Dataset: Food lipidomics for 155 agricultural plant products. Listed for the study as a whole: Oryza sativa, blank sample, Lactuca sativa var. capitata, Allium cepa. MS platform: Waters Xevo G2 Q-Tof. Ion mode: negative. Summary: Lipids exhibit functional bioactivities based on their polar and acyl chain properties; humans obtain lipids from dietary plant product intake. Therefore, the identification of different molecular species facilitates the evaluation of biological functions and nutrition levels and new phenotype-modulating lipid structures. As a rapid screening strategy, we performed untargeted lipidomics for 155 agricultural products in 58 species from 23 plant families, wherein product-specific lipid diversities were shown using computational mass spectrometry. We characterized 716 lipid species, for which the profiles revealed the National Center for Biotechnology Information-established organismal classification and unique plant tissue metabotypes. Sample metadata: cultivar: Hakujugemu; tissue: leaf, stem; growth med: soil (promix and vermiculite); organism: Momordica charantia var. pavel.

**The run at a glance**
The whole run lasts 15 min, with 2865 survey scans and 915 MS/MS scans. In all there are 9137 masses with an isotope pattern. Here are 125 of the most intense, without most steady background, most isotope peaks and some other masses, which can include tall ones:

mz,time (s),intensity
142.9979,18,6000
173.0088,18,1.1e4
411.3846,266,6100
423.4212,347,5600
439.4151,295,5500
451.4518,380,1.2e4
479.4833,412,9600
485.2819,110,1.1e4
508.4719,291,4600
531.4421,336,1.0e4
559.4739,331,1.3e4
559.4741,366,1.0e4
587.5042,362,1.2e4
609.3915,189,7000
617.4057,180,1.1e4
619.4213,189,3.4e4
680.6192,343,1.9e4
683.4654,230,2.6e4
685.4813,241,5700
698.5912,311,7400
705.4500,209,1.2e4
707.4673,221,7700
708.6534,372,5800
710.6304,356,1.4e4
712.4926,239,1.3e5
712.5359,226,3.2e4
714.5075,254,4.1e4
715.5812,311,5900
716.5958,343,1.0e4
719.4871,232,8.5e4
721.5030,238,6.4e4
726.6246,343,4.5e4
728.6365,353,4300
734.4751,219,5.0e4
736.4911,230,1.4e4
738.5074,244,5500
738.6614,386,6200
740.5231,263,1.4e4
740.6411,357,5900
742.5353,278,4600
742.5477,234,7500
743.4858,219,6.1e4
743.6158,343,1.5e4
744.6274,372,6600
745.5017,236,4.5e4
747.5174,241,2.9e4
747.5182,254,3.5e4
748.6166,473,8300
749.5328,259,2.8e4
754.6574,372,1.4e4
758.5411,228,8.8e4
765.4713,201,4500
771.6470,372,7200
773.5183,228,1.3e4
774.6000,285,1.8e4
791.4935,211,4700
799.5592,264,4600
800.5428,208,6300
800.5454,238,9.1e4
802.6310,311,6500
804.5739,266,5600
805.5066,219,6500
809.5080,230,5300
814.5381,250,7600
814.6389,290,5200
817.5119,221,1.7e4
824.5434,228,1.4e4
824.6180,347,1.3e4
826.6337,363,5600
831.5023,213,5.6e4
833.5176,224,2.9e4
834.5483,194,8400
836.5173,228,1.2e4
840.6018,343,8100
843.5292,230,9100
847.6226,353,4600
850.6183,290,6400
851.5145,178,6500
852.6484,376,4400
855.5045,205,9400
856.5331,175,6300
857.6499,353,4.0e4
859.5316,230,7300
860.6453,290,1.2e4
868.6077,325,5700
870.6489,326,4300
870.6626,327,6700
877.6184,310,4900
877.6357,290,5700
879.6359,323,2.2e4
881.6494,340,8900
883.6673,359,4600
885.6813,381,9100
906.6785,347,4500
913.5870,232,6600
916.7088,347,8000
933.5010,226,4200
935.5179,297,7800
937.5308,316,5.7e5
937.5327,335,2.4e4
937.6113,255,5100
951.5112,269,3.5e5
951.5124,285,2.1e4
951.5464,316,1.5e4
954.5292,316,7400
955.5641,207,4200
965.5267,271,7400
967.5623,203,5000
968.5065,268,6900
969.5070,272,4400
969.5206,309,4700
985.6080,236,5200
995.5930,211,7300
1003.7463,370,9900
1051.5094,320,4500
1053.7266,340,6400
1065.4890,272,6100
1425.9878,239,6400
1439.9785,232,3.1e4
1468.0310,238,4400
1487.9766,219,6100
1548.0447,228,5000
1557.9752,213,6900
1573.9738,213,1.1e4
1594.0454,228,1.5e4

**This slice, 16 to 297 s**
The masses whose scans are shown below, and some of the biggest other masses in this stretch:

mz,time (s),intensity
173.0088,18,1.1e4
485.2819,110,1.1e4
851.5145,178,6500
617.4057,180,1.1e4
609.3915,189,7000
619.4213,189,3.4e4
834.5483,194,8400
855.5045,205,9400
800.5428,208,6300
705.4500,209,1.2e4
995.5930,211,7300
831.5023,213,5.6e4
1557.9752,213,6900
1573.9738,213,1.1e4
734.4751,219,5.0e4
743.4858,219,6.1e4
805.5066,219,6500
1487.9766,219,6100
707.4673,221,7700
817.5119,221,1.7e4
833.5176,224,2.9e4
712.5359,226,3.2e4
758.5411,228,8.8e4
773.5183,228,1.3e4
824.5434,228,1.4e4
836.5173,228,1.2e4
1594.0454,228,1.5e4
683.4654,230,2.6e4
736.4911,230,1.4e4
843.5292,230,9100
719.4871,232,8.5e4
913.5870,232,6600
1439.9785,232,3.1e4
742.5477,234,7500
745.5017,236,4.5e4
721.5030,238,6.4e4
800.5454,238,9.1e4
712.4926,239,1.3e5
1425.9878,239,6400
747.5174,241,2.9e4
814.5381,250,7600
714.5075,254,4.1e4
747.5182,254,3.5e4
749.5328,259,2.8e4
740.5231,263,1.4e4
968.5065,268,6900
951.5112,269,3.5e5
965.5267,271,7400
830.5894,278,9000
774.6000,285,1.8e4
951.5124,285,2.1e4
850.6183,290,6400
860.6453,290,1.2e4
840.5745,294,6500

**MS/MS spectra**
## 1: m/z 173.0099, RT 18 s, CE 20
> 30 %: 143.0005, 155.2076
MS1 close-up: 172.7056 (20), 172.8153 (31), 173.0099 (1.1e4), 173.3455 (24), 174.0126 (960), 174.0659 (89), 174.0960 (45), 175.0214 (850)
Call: The ion is C6H5O6-. A better scan would help confirm this.

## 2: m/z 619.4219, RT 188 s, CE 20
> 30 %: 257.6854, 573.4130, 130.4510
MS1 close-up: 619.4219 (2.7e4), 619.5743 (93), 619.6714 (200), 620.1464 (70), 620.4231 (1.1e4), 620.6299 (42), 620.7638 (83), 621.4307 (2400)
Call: The ion is C36H59O8-. A better scan would help confirm this. Much of the strong signal is not assigned to this ion.

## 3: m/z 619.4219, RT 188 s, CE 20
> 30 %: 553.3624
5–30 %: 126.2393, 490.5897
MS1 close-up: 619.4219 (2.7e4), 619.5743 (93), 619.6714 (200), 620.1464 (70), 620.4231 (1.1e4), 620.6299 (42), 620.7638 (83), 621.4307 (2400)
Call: The ion is C36H59O8-. A better scan would help confirm this. Much of the strong signal is not assigned to this ion.

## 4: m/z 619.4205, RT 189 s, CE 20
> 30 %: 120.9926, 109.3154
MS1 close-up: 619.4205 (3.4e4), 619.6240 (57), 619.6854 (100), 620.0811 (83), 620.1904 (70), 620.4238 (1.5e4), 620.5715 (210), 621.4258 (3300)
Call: Best ion formula, uncertain: C36H59O8-. A better scan would help confirm this.
Ranked candidates for C35H58O6 [M+HCOO]-: alpha-Spinasterol glucoside, CCC(C=CC(C)C1CCC2C3=CCC4CC(OC5OC(CO)C(O)C(O)C5O)CCC4(C)C3CCC21C)C(C)C 24% | not listed 76%

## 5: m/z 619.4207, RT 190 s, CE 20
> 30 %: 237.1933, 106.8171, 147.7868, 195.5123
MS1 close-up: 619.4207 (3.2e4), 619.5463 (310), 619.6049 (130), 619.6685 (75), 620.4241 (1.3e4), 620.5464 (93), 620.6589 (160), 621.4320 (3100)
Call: Best ion formula, uncertain: C36H59O8-. A better scan would help confirm this. Much of the strong signal is not assigned to this ion.

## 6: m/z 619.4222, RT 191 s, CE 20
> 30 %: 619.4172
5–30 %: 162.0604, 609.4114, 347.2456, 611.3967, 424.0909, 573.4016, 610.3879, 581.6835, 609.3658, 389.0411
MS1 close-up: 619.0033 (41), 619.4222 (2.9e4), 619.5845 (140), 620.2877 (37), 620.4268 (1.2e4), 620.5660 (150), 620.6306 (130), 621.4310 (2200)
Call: Best ion formula, uncertain: C36H59O8-.

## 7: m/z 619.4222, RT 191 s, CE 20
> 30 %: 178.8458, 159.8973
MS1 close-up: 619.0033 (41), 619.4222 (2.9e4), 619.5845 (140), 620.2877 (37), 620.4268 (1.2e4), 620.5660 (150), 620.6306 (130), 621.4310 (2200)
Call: Best ion formula, uncertain: C36H59O8-. A better scan would help confirm this. Much of the strong signal is not assigned to this ion.

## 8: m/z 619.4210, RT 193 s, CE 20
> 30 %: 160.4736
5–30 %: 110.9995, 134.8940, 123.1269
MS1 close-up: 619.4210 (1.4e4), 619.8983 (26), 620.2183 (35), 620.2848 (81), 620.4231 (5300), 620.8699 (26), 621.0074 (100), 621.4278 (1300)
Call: Best ion formula, uncertain: C36H59O8-. A better scan would help confirm this. Much of the strong signal is not assigned to this ion.

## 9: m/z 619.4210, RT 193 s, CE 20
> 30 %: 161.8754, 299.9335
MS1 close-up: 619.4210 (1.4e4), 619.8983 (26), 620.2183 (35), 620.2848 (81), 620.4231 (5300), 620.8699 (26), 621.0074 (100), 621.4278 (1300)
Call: Best ion formula, uncertain: C36H59O8-. A better scan would help confirm this. Much of the strong signal is not assigned to this ion.

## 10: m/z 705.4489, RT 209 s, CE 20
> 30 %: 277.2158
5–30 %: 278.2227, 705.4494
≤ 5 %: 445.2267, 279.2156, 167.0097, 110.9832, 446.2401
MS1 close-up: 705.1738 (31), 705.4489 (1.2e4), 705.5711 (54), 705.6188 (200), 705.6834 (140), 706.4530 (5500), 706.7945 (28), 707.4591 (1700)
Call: [M-H]- of C40H67O8P; probably CCC=CCC=CCC=CCCCCCCCC(=O)OCC(COP(=O)(O)OC)OC(=O)CCCCCCCC=CCC=CCC=CCC or a near isomer. Likely class: Glycerophospholipids.

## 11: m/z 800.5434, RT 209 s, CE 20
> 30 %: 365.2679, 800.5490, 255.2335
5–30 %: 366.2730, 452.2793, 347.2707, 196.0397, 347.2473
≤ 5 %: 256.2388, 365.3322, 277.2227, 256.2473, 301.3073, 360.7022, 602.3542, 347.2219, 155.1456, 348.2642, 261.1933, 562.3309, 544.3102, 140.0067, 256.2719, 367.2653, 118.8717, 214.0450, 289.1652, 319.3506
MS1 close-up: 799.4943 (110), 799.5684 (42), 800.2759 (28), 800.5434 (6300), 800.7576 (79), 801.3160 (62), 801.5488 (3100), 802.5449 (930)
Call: Likely formula C43H80NO10P ([M-H]-, ion C43H79NO10P-). Likely class: Glycerophospholipids.
Peak formulas, by exact mass: m/z 800.5490 C43H79NO10P- (precursor) | m/z 452.2793 C21H43NO7P- | m/z 365.2679 C22H37O4- | m/z 347.2707 C19H40O3P- | m/z 255.2335 C16H31O2-

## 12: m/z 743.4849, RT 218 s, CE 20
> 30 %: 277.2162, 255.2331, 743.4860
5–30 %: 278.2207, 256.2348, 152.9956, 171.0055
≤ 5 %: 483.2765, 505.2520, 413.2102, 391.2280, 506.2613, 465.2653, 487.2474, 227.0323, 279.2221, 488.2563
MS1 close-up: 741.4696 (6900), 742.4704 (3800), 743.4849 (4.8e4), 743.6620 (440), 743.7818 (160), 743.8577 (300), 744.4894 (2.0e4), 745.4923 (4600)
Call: [M-H]- of PG 16:0_18:3, C40H73O10P (rule-based lipid annotation).
Peak formulas, by exact mass: m/z 743.4860 C40H72O10P- (precursor) | m/z 255.2331 C16H31O2- | m/z 171.0055 C3H8O6P- | m/z 152.9956 C3H6O5P-

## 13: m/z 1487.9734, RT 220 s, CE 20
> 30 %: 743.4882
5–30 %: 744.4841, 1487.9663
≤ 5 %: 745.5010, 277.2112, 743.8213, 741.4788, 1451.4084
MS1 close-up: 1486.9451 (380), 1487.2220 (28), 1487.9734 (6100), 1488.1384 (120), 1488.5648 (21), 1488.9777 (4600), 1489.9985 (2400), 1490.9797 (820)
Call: Elutes with scan 12, and together they fit one molecule, C40H73O10P, as [M-H]- there and [2M-H]- here. The ion is then C80H145O20P2-.

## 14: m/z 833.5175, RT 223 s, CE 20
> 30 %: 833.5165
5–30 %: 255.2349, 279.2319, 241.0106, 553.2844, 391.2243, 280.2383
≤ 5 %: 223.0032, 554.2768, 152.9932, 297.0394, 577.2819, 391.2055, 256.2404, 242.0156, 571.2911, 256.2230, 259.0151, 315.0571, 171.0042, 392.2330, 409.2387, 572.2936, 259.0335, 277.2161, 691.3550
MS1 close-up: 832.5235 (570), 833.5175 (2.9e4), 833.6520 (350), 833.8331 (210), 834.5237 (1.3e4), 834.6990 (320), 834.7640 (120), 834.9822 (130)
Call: The ion is C43H78O13P-. Likely class: Glycerophospholipids.
Peak formulas, by exact mass: m/z 833.5165 C43H78O13P- (precursor) | m/z 409.2387 C26H33O4- | m/z 391.2243 C19H36O6P- | m/z 297.0394 C16H9O6- | m/z 279.2319 C18H31O2- | m/z 259.0151 C13H8O4P- | m/z 241.0106 C6H10O8P-

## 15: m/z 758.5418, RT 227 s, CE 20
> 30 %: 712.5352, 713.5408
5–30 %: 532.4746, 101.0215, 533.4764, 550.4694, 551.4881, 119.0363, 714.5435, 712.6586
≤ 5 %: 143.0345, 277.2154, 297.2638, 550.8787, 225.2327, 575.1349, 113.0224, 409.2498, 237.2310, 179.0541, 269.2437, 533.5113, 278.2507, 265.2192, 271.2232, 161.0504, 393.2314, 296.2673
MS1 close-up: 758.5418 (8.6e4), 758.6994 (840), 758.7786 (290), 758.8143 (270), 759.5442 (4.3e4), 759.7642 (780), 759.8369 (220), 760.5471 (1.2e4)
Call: The ion is C41H76NO11-. Likely class: Sphingolipids. A better scan would help confirm this.
Peak formulas, by exact mass: m/z 712.5352 C40H74NO9- | m/z 550.4694 C30H64NO7- | m/z 533.4764 C31H65O6- | m/z 532.4746 C34H62NO3- | m/z 143.0345 C6H7O4-

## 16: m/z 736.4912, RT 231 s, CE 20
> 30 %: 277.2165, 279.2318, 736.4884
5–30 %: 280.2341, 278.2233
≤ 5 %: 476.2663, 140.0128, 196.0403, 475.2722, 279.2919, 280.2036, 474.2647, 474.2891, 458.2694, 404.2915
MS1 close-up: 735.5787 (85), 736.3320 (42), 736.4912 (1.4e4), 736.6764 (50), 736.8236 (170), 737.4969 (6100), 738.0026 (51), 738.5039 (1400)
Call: phosphatidylethanolamine; PE 18:2_18:3; C41H72NO8P; [M-H]-.
Peak formulas, by exact mass: m/z 736.4884 C41H71NO8P- (precursor) | m/z 279.2318 C18H31O2-

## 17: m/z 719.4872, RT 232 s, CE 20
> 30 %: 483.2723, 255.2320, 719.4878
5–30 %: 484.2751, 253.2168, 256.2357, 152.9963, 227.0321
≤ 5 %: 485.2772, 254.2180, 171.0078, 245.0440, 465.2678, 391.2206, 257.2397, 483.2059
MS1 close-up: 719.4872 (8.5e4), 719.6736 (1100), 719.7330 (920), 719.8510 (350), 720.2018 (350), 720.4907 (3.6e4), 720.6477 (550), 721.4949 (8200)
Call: Level 3: PG 16:0_16:1 | C38H73O10P | [M-H]-.
Peak formulas, by exact mass: m/z 719.4878 C38H72O10P- (precursor) | m/z 483.2723 C22H44O9P- | m/z 255.2320 C16H31O2- | m/z 253.2168 C16H29O2- | m/z 227.0321 C6H12O7P- | m/z 152.9963 C3H6O5P-

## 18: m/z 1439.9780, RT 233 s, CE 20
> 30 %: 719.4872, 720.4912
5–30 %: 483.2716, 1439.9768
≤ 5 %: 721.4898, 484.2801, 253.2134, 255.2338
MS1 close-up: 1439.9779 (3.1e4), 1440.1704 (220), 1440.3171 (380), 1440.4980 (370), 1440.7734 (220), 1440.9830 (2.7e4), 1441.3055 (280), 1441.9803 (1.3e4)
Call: Comes out with scan 17, and the two masses fit one molecule, C38H73O10P, as [M-H]- there and [2M-H]- here. The ion is then C76H145O20P2-.

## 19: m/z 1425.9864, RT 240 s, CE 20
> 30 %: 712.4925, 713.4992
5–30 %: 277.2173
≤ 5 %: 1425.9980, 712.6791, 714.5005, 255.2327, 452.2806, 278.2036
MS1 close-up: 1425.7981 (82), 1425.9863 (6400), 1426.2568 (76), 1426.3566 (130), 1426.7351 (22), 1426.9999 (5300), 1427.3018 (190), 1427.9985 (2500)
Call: The ion is C78H143N2O16P2-. Another ion of the same compound would help confirm this. Much of the strong signal is not assigned to this ion.

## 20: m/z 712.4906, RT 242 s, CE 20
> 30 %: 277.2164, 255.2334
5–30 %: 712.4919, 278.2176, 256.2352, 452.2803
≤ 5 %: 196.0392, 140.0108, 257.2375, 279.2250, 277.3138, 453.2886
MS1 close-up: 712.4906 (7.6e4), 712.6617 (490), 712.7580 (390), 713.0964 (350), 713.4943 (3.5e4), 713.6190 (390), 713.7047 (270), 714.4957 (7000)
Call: Lipid: PE 16:0_18:3 (C39H72NO8P, [M-H]-).
Peak formulas, by exact mass: m/z 712.4919 C39H71NO8P- (precursor) | m/z 255.2334 C16H31O2-

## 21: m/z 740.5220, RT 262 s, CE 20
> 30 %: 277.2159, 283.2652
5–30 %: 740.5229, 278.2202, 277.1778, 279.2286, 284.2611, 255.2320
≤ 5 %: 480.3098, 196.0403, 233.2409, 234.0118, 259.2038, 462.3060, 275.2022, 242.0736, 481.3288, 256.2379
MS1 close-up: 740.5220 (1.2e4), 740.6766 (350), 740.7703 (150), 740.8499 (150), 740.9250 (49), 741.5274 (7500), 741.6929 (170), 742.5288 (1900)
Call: [M-H]- of PE 18:0_18:3, C41H76NO8P (rule-based lipid annotation).
Peak formulas, by exact mass: m/z 740.5229 C41H75NO8P- (precursor) | m/z 480.3098 C23H47NO7P- | m/z 283.2652 C18H35O2- | m/z 255.2320 C16H31O2-

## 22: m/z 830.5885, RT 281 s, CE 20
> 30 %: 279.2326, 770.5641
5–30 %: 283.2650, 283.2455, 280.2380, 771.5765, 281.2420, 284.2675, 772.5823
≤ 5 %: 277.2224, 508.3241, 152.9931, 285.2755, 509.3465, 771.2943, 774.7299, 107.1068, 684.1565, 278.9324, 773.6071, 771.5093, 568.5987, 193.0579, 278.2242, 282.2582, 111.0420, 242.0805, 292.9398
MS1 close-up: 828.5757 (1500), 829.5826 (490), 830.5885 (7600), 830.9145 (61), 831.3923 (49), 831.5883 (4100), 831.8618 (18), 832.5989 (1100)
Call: phosphatidylcholine; PC 18:0_18:2; C44H84NO8P; [M+HCOO]-.
Peak formulas, by exact mass: m/z 772.5823 C43H83NO8P- | m/z 771.5765 C43H82NO8P-• | m/z 283.2650 C18H35O2- | m/z 279.2326 C18H31O2-

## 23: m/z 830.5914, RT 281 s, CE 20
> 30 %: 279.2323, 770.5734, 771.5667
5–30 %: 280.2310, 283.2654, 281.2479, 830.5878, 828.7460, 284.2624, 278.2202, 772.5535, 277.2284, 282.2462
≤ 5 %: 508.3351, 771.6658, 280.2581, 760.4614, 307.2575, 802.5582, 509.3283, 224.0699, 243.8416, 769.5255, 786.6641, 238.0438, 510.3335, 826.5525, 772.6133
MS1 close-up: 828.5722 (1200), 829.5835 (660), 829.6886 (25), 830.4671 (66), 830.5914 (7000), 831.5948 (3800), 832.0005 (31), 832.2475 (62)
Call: Fragments are those of a phosphatidylcholine. Mass fits PC 36:2, C44H84NO8P, as [M+HCOO]-.
Peak formulas, by exact mass: m/z 830.5878 C45H85NO10P- (precursor) | m/z 281.2479 C18H33O2- | m/z 279.2323 C18H31O2-

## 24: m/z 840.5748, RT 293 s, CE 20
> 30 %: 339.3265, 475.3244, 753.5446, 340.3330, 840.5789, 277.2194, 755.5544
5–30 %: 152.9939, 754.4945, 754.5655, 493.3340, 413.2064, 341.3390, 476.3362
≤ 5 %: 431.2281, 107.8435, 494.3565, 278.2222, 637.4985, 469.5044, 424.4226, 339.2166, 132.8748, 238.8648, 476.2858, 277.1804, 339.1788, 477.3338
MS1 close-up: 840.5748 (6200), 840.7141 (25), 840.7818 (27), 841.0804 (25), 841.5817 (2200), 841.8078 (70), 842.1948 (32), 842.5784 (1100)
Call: Likely formula C46H84NO10P ([M-H]-, ion C46H83NO10P-).
Peak formulas, by exact mass: m/z 840.5789 C46H83NO10P- (precursor) | m/z 754.4945 C45H71O7P-• | m/z 753.5446 C43H78O8P- | m/z 493.3340 C28H48NO4P-• | m/z 476.3362 C28H46NO5- | m/z 339.3265 C22H43O2-

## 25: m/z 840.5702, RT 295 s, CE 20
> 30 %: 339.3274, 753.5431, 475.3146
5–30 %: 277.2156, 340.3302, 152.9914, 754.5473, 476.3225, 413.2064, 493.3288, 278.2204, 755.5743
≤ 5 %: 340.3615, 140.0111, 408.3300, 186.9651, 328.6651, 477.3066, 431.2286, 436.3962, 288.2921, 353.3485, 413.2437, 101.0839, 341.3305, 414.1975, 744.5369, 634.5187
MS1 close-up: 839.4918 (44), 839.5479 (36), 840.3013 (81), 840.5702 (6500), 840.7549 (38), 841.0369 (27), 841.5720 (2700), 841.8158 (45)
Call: Likely formula C46H84NO10P ([M-H]-, ion C46H83NO10P-). Likely class: Glycerophospholipids.
Peak formulas, by exact mass: m/z 753.5431 C43H78O8P- | m/z 493.3288 C25H50O7P- | m/z 339.3274 C22H43O2-

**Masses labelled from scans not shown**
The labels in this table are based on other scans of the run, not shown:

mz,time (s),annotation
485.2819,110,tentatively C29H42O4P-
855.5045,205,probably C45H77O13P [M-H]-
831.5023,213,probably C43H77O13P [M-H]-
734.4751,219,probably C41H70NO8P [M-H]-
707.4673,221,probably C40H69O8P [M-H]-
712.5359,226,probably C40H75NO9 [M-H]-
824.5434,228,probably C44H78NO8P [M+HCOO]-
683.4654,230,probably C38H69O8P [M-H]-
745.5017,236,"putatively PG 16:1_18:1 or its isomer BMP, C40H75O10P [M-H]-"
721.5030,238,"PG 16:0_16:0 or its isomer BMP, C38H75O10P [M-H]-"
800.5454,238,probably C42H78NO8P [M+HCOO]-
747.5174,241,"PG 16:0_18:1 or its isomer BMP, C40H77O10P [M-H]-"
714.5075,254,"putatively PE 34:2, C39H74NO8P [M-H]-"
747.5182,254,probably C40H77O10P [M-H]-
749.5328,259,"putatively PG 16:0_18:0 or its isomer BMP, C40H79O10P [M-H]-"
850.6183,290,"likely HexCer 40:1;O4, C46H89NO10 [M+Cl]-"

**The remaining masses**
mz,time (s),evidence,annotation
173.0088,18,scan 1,probably C6H5O6-
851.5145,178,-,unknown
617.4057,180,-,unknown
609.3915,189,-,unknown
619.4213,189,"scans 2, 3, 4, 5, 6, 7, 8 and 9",probably C36H59O8- (the spectrum may be mixed)
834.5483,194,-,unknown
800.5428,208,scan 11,probably C43H80NO10P [M-H]-
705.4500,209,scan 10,"likely CCC=CCC=CCC=CCCCCCCCC(=O)OCC(COP(=O)(O)OC)OC(=O)CCCCCCCC=CCC=CCC=CCC or an isomer, C40H67O8P [M-H]-"
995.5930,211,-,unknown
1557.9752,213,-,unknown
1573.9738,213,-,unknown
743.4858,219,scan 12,"PG 16:0_18:3 or its isomer BMP, C40H73O10P [M-H]-"
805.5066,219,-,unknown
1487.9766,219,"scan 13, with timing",probably [2M-H]- of the molecule that gives 743.4858 (PG 16:0_18:3 or its isomer BMP)
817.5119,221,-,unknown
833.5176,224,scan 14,C43H78O13P-
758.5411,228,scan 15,probably C41H76NO11-
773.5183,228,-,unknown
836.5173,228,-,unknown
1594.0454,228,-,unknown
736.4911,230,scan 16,"PE 18:2_18:3, C41H72NO8P [M-H]-"
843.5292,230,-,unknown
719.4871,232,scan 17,"PG 16:0_16:1 or its isomer BMP, C38H73O10P [M-H]-"
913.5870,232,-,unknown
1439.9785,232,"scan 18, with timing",probably [2M-H]- of the molecule that gives 719.4871 (PG 16:0_16:1 or its isomer BMP)
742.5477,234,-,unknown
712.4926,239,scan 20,"PE 16:0_18:3, C39H72NO8P [M-H]-"
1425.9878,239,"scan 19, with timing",probably [2M-H]- of the molecule that gives 712.4926 (PE 16:0_18:3)
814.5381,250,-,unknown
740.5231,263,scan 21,"PE 18:0_18:3, C41H76NO8P [M-H]-"
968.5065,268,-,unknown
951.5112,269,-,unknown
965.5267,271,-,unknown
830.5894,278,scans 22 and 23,"PC 18:0_18:2, C44H84NO8P [M+HCOO]-"
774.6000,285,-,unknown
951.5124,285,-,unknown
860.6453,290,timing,probably [M+HCOO]- of the molecule that gives 850.6183 (likely HexCer 40:1;O4)
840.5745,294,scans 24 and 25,probably C46H84NO10P [M-H]-

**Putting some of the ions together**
- At 219 s, 2 masses probably come from one molecule, PG 16:0_18:3 or its isomer BMP (C40H73O10P): 743.4858 [M-H]- and 1487.9766 [2M-H]-.
- At 232 s, 2 masses probably come from one molecule, PG 16:0_16:1 or its isomer BMP (C38H73O10P): 719.4871 [M-H]- and 1439.9785 [2M-H]-.
- At 239 s, 2 masses probably come from one molecule, PE 16:0_18:3 (C39H72NO8P): 712.4926 [M-H]- and 1425.9878 [2M-H]-.
- At 290 s, 2 masses probably come from one molecule, likely HexCer 40:1;O4 (C46H89NO10): 850.6183 [M+Cl]- and 860.6453 [M+HCOO]-.